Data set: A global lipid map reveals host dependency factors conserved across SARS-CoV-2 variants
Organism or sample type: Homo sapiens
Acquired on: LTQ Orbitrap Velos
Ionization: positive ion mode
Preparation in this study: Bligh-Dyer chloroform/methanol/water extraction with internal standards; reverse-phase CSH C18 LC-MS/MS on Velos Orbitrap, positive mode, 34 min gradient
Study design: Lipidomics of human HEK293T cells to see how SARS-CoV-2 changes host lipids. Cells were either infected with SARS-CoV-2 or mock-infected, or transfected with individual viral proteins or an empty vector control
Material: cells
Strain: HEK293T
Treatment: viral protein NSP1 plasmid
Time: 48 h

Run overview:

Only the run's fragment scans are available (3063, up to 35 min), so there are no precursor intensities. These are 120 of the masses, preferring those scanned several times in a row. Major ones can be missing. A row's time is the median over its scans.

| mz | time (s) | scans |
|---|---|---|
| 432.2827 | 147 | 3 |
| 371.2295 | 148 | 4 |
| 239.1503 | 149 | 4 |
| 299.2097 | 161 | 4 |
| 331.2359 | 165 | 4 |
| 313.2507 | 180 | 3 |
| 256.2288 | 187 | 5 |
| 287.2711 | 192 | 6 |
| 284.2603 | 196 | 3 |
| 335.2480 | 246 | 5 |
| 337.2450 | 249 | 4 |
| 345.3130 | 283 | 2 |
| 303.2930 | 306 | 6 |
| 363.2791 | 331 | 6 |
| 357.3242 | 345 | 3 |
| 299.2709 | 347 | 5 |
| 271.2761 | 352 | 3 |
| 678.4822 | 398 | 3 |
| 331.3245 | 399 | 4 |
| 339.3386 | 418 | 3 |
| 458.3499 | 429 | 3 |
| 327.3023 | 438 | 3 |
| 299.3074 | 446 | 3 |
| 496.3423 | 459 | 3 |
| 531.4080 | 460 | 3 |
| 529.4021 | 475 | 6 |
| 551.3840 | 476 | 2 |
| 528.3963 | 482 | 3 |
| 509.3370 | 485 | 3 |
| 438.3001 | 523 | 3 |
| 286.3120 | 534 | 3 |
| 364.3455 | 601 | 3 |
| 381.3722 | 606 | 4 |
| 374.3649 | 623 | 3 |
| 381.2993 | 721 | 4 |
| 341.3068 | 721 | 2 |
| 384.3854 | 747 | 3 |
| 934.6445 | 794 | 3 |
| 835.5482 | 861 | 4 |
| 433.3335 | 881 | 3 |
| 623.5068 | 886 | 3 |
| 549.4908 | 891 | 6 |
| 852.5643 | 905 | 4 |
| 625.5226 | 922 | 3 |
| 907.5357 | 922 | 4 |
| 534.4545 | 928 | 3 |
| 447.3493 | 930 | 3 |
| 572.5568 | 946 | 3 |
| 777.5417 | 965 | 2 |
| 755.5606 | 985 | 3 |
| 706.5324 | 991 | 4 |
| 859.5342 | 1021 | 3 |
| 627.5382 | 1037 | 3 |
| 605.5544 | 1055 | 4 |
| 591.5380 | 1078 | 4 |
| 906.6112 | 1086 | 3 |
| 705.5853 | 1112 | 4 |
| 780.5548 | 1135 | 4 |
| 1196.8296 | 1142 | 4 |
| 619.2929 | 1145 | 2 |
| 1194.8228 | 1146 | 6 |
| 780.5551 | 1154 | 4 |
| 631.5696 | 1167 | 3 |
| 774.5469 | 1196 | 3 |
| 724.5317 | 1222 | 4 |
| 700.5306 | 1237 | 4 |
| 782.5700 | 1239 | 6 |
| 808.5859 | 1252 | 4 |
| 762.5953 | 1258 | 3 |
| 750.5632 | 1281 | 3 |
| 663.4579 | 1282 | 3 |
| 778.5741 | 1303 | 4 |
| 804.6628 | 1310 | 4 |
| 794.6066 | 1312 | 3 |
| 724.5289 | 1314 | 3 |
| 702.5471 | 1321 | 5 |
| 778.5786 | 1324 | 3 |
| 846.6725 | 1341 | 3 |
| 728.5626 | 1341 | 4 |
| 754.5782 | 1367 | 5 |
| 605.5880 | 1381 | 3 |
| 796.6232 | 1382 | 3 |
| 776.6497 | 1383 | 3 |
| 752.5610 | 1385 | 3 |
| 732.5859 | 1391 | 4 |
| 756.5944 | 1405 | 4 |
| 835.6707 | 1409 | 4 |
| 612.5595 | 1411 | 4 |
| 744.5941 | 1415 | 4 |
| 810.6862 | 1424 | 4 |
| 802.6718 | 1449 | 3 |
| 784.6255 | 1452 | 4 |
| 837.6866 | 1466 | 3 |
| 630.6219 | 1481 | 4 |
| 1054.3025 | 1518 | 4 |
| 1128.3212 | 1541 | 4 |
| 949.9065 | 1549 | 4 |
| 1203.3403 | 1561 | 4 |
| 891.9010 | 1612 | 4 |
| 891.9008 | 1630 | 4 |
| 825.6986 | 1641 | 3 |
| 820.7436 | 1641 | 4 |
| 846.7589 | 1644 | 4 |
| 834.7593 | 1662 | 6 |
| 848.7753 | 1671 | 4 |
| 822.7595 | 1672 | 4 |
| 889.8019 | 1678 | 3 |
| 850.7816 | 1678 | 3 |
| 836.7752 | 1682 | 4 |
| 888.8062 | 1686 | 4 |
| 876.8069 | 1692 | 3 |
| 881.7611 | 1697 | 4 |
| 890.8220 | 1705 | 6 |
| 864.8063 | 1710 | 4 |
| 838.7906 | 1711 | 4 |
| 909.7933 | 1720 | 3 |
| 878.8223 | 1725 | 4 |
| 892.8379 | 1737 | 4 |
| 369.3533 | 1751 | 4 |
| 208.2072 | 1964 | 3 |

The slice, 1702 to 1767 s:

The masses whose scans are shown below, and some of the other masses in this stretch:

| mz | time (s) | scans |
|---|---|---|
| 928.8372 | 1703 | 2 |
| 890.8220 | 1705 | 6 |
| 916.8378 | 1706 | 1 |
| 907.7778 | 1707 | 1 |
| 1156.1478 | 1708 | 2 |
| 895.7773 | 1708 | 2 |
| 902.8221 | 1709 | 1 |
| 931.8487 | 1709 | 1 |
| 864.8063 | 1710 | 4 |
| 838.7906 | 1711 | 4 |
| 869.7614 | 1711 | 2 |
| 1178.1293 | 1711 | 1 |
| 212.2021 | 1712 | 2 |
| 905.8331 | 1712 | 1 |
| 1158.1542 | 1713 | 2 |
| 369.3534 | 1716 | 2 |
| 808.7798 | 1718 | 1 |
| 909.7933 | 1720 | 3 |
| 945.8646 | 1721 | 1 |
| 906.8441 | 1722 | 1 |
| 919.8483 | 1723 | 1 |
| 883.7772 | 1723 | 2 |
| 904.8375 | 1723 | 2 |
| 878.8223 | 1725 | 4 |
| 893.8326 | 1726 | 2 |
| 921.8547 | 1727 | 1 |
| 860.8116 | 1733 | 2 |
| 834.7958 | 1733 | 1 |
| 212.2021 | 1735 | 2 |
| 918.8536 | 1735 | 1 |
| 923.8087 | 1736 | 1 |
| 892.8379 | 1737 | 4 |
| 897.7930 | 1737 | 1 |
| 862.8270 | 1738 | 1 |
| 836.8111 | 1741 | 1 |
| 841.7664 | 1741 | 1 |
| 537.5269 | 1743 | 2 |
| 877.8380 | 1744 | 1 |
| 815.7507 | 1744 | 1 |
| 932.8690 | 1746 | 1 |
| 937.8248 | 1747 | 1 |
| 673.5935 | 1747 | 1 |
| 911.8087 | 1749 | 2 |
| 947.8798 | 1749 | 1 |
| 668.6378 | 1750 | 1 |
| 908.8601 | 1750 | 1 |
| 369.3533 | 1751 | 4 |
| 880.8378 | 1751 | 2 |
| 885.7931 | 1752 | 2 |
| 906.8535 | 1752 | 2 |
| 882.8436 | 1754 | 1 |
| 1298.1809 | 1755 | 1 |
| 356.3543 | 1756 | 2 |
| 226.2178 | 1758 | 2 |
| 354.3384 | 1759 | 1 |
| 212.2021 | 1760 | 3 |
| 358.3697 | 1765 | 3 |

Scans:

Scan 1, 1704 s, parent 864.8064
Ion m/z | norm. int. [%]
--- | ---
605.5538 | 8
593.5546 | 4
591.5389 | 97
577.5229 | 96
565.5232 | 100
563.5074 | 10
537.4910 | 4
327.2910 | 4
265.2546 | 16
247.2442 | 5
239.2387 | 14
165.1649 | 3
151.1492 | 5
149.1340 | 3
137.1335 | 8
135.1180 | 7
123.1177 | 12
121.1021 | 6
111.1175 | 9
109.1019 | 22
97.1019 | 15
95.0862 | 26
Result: Lipid: TG 51:1 (C54H102O6, [M+NH4]+). Only the total of carbons and double bonds is known.
Assigned peaks: m/z 95.0862 C7H11+ | m/z 97.1019 C7H13+ | m/z 109.1019 C8H13+ | m/z 111.1175 C8H15+ | m/z 121.1021 C9H13+ | m/z 123.1177 C9H15+ | m/z 135.1180 C10H15+ | m/z 137.1335 C10H17+ | m/z 151.1492 C11H19+ | m/z 239.2387 C16H31O+ | m/z 247.2442 C18H31+ | m/z 265.2546 C18H33O+ | m/z 537.4910 C34H65O4+ | m/z 563.5074 C36H67O4+ | m/z 565.5232 C36H69O4+ | m/z 577.5229 C37H69O4+ | m/z 591.5389 C38H71O4+ | m/z 593.5546 C38H73O4+ | m/z 605.5538 C39H73O4+

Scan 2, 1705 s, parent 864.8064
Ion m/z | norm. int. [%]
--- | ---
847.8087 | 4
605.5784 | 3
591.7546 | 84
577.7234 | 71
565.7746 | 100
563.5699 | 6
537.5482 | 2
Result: Ion formula probably C54H106NO6+.

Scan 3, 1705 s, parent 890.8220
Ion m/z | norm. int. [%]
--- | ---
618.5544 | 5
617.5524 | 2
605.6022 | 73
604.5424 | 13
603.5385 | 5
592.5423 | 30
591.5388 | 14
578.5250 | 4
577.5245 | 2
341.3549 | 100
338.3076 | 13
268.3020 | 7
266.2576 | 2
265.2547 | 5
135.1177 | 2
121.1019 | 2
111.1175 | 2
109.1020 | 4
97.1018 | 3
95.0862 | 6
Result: Ion formula C56H108NO6+; adduct and structure open.

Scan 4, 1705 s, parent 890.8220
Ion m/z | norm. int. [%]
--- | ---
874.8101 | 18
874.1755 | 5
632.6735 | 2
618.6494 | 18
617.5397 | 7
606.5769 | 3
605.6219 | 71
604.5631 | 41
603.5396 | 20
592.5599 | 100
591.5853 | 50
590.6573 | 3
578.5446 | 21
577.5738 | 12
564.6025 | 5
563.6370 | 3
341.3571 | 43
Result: Ion formula C56H108NO6+; adduct and structure open.

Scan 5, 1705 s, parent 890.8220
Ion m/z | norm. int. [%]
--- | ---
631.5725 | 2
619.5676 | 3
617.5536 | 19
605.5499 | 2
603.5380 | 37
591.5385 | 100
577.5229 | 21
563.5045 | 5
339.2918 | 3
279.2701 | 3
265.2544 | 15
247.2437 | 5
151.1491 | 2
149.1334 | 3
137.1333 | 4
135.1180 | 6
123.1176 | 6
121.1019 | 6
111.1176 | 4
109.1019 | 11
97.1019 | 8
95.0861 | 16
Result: triacylglycerol; TG 53:2; C56H104O6; [M+NH4]+. Only the total of carbons and double bonds is known.
Assigned peaks: m/z 95.0861 C7H11+ | m/z 97.1019 C7H13+ | m/z 109.1019 C8H13+ | m/z 121.1019 C9H13+ | m/z 123.1176 C9H15+ | m/z 135.1180 C10H15+ | m/z 247.2437 C18H31+ | m/z 265.2544 C18H33O+ | m/z 577.5229 C37H69O4+ | m/z 591.5385 C38H71O4+ | m/z 603.5380 C39H71O4+ | m/z 617.5536 C40H73O4+

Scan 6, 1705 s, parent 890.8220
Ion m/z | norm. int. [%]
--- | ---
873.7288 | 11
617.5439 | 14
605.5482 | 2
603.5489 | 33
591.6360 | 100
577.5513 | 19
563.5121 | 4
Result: Ion formula probably C56H108NO6+. Likely class: Glycerolipids.

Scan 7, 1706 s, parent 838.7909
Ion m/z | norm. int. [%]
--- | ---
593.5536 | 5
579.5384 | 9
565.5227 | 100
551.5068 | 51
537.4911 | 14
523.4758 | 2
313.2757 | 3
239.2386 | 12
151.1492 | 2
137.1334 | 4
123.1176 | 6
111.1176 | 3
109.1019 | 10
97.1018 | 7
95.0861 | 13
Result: Lipid: TG 49:0 (C52H100O6, [M+NH4]+).
Assigned peaks: m/z 95.0861 C7H11+ | m/z 97.1018 C7H13+ | m/z 109.1019 C8H13+ | m/z 123.1176 C9H15+ | m/z 137.1334 C10H17+ | m/z 239.2386 C16H31O+ | m/z 537.4911 C34H65O4+ | m/z 551.5068 C35H67O4+ | m/z 565.5227 C36H69O4+ | m/z 579.5384 C37H71O4+ | m/z 593.5536 C38H73O4+

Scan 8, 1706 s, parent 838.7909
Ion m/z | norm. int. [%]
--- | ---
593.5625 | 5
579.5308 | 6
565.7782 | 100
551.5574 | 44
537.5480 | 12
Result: Ion formula probably C52H104NO6+. A better scan would help confirm this.

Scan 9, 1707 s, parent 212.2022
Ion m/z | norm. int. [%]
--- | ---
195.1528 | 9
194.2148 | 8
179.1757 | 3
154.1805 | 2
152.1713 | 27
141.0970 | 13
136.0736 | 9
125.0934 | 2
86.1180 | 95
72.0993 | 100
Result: Ion formula probably C13H26NO+. A better scan would help confirm this. Some main peaks are unassigned, so the spectrum may be mixed.

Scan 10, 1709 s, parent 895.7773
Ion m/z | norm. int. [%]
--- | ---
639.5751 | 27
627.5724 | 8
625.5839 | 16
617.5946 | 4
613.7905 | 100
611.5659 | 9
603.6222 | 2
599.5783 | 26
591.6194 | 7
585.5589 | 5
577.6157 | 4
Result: Elutes with scan 5, and the two masses fit one molecule, C56H104O6, as [M+NH4]+ there and [M+Na]+ here. That would make the ion C56H104NaO6+.

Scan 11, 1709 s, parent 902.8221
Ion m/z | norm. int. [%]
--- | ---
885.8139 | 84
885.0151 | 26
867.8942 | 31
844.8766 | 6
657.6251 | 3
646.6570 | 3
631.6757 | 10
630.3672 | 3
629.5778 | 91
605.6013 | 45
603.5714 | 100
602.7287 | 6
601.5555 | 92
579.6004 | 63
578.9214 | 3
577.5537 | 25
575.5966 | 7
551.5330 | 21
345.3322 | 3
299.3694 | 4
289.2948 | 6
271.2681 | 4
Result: Ion formula C57H108NO6+; adduct and structure open.

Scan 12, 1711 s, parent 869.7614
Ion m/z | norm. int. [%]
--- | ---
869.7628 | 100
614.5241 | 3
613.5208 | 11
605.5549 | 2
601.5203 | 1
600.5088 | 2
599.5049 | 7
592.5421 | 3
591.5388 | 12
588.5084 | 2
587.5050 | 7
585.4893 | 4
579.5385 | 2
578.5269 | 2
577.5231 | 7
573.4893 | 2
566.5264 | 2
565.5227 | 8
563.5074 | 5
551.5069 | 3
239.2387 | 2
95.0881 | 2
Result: Comes out with scan 1, and the two masses fit one molecule, C54H102O6, as [M+NH4]+ there and [M+Na]+ here. So this ion is probably C54H102NaO6+.
Assigned peaks: m/z 239.2387 C16H31O+ | m/z 551.5069 C35H67O4+ | m/z 563.5074 C36H67O4+ | m/z 565.5227 C36H69O4+ | m/z 577.5231 C37H69O4+ | m/z 579.5385 C37H71O4+ | m/z 585.4893 C36H66NaO4+ | m/z 591.5388 C38H71O4+ | m/z 599.5049 C37H68NaO4+ | m/z 601.5203 C37H70NaO4+ | m/z 605.5549 C39H73O4+ | m/z 613.5208 C38H70NaO4+ | m/z 869.7628 precursor

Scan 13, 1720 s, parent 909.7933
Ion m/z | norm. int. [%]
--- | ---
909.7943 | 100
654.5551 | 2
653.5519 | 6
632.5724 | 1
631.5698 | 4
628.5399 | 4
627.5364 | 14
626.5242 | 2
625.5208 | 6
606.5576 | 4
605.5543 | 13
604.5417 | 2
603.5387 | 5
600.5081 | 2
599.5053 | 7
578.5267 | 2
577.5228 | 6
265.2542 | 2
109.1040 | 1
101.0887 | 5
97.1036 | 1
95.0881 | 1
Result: Ion C57H106NaO6+, likely [M+Na]+ of C57H106O6; structure open. Likely class: Glycerolipids.
Assigned peaks: m/z 265.2542 C18H33O+ | m/z 577.5228 C37H69O4+ | m/z 603.5387 C39H71O4+ | m/z 605.5543 C39H73O4+ | m/z 625.5208 C39H70NaO4+ | m/z 631.5698 C41H75O4+ | m/z 653.5519 C41H74NaO4+ | m/z 909.7943 precursor

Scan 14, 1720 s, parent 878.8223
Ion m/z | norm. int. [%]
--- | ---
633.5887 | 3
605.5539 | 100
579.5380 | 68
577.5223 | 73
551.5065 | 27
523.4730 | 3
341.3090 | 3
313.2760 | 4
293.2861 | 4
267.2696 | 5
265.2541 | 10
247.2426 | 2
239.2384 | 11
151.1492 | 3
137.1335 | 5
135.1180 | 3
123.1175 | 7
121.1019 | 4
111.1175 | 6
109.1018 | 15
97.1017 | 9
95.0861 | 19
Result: [M+NH4]+ of TG 52:1, C55H104O6 (rule-based lipid annotation).
Assigned peaks: m/z 95.0861 C7H11+ | m/z 97.1017 C7H13+ | m/z 109.1018 C8H13+ | m/z 111.1175 C8H15+ | m/z 121.1019 C9H13+ | m/z 123.1175 C9H15+ | m/z 137.1335 C10H17+ | m/z 239.2384 C16H31O+ | m/z 265.2541 C18H33O+ | m/z 267.2696 C18H35O+ | m/z 551.5065 C35H67O4+ | m/z 577.5223 C37H69O4+ | m/z 579.5380 C37H71O4+ | m/z 605.5539 C39H73O4+

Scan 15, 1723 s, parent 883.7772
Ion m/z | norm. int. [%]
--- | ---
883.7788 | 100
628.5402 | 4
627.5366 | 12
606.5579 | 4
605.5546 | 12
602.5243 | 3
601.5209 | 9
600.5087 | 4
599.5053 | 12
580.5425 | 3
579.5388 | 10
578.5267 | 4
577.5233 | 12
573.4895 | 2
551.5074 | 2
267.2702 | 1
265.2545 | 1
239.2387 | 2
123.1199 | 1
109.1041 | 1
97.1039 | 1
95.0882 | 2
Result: Appears at about the same time as scan 14, and the two masses fit one molecule, C55H104O6, as [M+NH4]+ there and [M+Na]+ here. The ion is then C55H104NaO6+.
Assigned peaks: m/z 239.2387 C16H31O+ | m/z 265.2545 C18H33O+ | m/z 267.2702 C18H35O+ | m/z 551.5074 C35H67O4+ | m/z 577.5233 C37H69O4+ | m/z 579.5388 C37H71O4+ | m/z 599.5053 C37H68NaO4+ | m/z 605.5546 C39H73O4+ | m/z 627.5366 C39H72NaO4+ | m/z 883.7788 precursor

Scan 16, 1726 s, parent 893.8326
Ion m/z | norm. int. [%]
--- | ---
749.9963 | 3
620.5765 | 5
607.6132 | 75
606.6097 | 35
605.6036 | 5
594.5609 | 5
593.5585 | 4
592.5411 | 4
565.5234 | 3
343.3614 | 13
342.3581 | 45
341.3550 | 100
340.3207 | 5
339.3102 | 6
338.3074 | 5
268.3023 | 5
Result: Ion formula C55H109N2O6+; adduct and structure open. This ion alone may not settle the call.
Assigned peaks: m/z 268.3023 C18H38N+ | m/z 338.3074 C21H40NO2+ | m/z 341.3550 C21H45N2O+ | m/z 605.6036 C39H77N2O2+

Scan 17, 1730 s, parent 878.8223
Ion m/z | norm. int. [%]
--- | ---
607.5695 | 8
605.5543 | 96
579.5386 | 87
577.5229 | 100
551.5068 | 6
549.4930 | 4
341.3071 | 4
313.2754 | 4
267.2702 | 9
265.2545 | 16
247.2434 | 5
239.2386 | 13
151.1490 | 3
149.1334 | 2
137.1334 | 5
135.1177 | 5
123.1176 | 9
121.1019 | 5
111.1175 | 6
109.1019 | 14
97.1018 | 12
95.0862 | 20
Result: [M+NH4]+ of TG 52:1, C55H104O6 (rule-based lipid annotation).
Assigned peaks: m/z 95.0862 C7H11+ | m/z 97.1018 C7H13+ | m/z 109.1019 C8H13+ | m/z 111.1175 C8H15+ | m/z 121.1019 C9H13+ | m/z 123.1176 C9H15+ | m/z 135.1177 C10H15+ | m/z 137.1334 C10H17+ | m/z 239.2386 C16H31O+ | m/z 247.2434 C18H31+ | m/z 265.2545 C18H33O+ | m/z 267.2702 C18H35O+ | m/z 313.2754 C19H37O3+ | m/z 341.3071 C21H41O3+ | m/z 551.5068 C35H67O4+ | m/z 577.5229 C37H69O4+ | m/z 579.5386 C37H71O4+ | m/z 605.5543 C39H73O4+ | m/z 607.5695 C39H75O4+

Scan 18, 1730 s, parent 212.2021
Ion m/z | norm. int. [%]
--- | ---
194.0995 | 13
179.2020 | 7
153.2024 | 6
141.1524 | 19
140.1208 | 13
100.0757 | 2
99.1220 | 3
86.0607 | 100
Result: Ion formula C13H26NO+; adduct and structure open.
Assigned peaks: m/z 86.0607 C4H8NO+

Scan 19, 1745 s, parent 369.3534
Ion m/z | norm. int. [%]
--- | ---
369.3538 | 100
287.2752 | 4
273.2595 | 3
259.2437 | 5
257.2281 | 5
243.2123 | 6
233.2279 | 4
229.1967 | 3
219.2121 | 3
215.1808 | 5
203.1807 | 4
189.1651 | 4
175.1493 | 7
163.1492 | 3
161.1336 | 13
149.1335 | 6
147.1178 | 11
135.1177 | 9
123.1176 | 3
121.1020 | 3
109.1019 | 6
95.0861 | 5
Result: Ion formula C27H45+; adduct and structure open.
Assigned peaks: m/z 95.0861 C7H11+ | m/z 109.1019 C8H13+ | m/z 121.1020 C9H13+ | m/z 123.1176 C9H15+ | m/z 135.1177 C10H15+ | m/z 147.1178 C11H15+ | m/z 149.1335 C11H17+ | m/z 161.1336 C12H17+ | m/z 163.1492 C12H19+ | m/z 175.1493 C13H19+ | m/z 189.1651 C14H21+ | m/z 203.1807 C15H23+ | m/z 215.1808 C16H23+ | m/z 219.2121 C16H27+ | m/z 229.1967 C17H25+ | m/z 233.2279 C17H29+ | m/z 243.2123 C18H27+ | m/z 257.2281 C19H29+ | m/z 259.2437 C19H31+ | m/z 273.2595 C20H33+ | m/z 287.2752 C21H35+ | m/z 369.3538 precursor

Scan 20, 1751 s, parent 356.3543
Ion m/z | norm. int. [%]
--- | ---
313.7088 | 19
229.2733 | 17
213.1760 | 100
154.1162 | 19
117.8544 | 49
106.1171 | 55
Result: Ion formula C22H46NO2+; adduct and structure open.

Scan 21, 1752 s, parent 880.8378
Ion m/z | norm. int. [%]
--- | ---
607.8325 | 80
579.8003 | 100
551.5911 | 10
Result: Ion formula probably C55H110NO6+.

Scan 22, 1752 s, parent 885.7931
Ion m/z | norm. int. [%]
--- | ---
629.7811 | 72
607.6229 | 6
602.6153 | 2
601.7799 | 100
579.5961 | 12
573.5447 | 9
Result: Ion formula C55H106NaO6+; adduct and structure open. A better scan would help confirm this.

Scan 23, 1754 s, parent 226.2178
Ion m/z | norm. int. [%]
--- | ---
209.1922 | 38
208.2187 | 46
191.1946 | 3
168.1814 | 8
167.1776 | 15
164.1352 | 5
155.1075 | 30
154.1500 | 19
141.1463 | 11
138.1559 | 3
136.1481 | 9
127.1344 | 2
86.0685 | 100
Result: Ion formula probably C14H28NO+. A better scan would help confirm this. Some main peaks are unassigned, so the spectrum may be mixed.

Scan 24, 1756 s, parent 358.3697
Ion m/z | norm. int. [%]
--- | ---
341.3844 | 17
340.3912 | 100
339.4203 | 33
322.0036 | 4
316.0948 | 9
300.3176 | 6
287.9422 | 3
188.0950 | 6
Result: Ion formula probably C22H48NO2+.

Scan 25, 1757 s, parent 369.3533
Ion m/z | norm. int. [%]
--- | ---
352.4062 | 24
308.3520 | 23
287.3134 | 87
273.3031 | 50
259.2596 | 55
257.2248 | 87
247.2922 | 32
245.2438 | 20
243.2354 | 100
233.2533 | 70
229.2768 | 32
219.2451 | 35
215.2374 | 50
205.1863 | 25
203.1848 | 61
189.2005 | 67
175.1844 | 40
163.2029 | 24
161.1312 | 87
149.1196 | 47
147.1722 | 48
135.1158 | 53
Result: Ion formula C27H45+; adduct and structure open. A better scan would help confirm this. Some main peaks are unassigned, so the spectrum may be mixed.

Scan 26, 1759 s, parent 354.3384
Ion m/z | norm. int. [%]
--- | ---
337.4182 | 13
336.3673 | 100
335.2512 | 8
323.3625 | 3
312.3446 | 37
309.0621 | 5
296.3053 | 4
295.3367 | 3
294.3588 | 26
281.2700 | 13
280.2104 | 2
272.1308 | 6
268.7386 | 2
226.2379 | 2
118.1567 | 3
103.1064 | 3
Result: Ion formula probably C22H44NO2+. Some main peaks are unassigned, so the spectrum may be mixed.

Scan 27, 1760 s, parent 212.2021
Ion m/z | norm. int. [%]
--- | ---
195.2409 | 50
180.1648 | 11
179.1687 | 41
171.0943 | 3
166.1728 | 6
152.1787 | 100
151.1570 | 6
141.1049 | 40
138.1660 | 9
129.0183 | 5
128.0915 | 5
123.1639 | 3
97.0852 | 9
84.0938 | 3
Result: Ion formula probably C13H26NO+. Some main peaks are unassigned, so the spectrum may be mixed.

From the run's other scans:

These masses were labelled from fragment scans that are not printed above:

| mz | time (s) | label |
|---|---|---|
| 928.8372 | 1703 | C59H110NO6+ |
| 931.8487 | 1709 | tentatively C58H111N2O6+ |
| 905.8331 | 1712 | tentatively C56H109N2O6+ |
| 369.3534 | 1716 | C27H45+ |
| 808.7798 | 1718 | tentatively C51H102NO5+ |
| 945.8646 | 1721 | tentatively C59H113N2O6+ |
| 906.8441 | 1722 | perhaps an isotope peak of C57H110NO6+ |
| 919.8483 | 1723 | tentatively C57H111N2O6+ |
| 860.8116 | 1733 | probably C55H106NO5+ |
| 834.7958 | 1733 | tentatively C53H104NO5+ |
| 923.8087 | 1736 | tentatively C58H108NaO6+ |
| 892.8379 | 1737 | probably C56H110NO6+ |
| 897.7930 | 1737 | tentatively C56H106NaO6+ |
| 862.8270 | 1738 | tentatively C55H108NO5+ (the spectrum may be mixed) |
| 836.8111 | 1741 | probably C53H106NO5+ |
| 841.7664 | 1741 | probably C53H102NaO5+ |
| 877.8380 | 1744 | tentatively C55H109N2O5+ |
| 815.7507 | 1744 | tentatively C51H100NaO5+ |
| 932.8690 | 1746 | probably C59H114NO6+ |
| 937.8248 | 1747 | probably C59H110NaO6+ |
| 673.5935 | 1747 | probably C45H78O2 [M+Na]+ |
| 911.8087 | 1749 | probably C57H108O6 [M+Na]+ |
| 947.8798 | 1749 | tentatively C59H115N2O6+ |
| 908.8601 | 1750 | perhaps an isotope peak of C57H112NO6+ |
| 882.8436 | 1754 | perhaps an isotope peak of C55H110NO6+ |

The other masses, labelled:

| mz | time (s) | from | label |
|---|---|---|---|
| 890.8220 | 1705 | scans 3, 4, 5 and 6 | TG 53:2, C56H104O6 [M+NH4]+ |
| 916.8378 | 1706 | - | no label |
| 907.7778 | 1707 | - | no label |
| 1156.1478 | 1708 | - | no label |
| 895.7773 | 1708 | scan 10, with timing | probably [M+Na]+ of the molecule that gives 890.8220 (TG 53:2) |
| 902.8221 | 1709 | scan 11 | probably C57H108NO6+ |
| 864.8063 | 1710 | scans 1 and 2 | TG 51:1, C54H102O6 [M+NH4]+ |
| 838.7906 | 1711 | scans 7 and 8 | TG 49:0, C52H100O6 [M+NH4]+ |
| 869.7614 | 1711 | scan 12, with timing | probably [M+Na]+ of the molecule that gives 864.8063 (TG 51:1) |
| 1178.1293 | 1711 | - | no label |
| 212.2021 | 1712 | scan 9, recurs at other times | tentatively C13H26NO+ (the spectrum may be mixed) (perhaps background, or a peak's tail) |
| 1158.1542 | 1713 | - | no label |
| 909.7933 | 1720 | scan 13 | probably C57H106O6 [M+Na]+ |
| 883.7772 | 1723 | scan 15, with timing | probably [M+Na]+ of the molecule that gives 878.8223 (TG 52:1) |
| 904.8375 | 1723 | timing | probably [M+NH4]+ of the molecule that gives 909.7933 (C57H106O6) |
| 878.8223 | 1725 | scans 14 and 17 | TG 52:1, C55H104O6 [M+NH4]+ |
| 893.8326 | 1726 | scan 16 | probably C55H109N2O6+ |
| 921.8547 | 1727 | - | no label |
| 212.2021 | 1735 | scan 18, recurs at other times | C13H26NO+ (perhaps background, or a peak's tail) |
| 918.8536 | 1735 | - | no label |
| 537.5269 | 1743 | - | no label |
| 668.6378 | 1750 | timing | probably [M+NH4]+ of the molecule that gives 673.5935 (C45H78O2) |
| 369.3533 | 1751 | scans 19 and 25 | C27H45+ |
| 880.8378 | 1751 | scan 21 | tentatively C55H110NO6+ |
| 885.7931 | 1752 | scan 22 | probably C55H106NaO6+ |
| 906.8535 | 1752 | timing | probably [M+NH4]+ of the molecule that gives 911.8087 (C57H108O6) |
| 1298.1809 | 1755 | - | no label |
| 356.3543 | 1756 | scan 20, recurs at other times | probably C22H46NO2+ (perhaps background, or a peak's tail) |
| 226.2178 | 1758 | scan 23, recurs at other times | tentatively C14H28NO+ (the spectrum may be mixed) (perhaps background, or a peak's tail) |
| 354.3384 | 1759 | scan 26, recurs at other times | tentatively C22H44NO2+ (the spectrum may be mixed) (perhaps background, or a peak's tail) |
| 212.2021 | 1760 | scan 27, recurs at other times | tentatively C13H26NO+ (the spectrum may be mixed) (perhaps background, or a peak's tail) |
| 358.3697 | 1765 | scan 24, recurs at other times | tentatively C22H48NO2+ (perhaps background, or a peak's tail) |

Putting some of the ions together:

- At 1705 s, 2 masses probably come from one molecule, TG 53:2 (C56H104O6): 890.8220 [M+NH4]+ and 895.7773 [M+Na]+.
- At 1710 s, 2 masses probably come from one molecule, TG 51:1 (C54H102O6): 864.8063 [M+NH4]+ and 869.7614 [M+Na]+.
- At 1720 s, 2 masses probably come from one molecule, C57H106O6: 909.7933 [M+Na]+ and 904.8375 [M+NH4]+.
- At 1725 s, 2 masses probably come from one molecule, TG 52:1 (C55H104O6): 878.8223 [M+NH4]+ and 883.7772 [M+Na]+.
- At 1747 s, 2 masses probably come from one molecule, C45H78O2: 673.5935 [M+Na]+ and 668.6378 [M+NH4]+.
- At 1749 s, 2 masses probably come from one molecule, C57H108O6: 911.8087 [M+Na]+ and 906.8535 [M+NH4]+.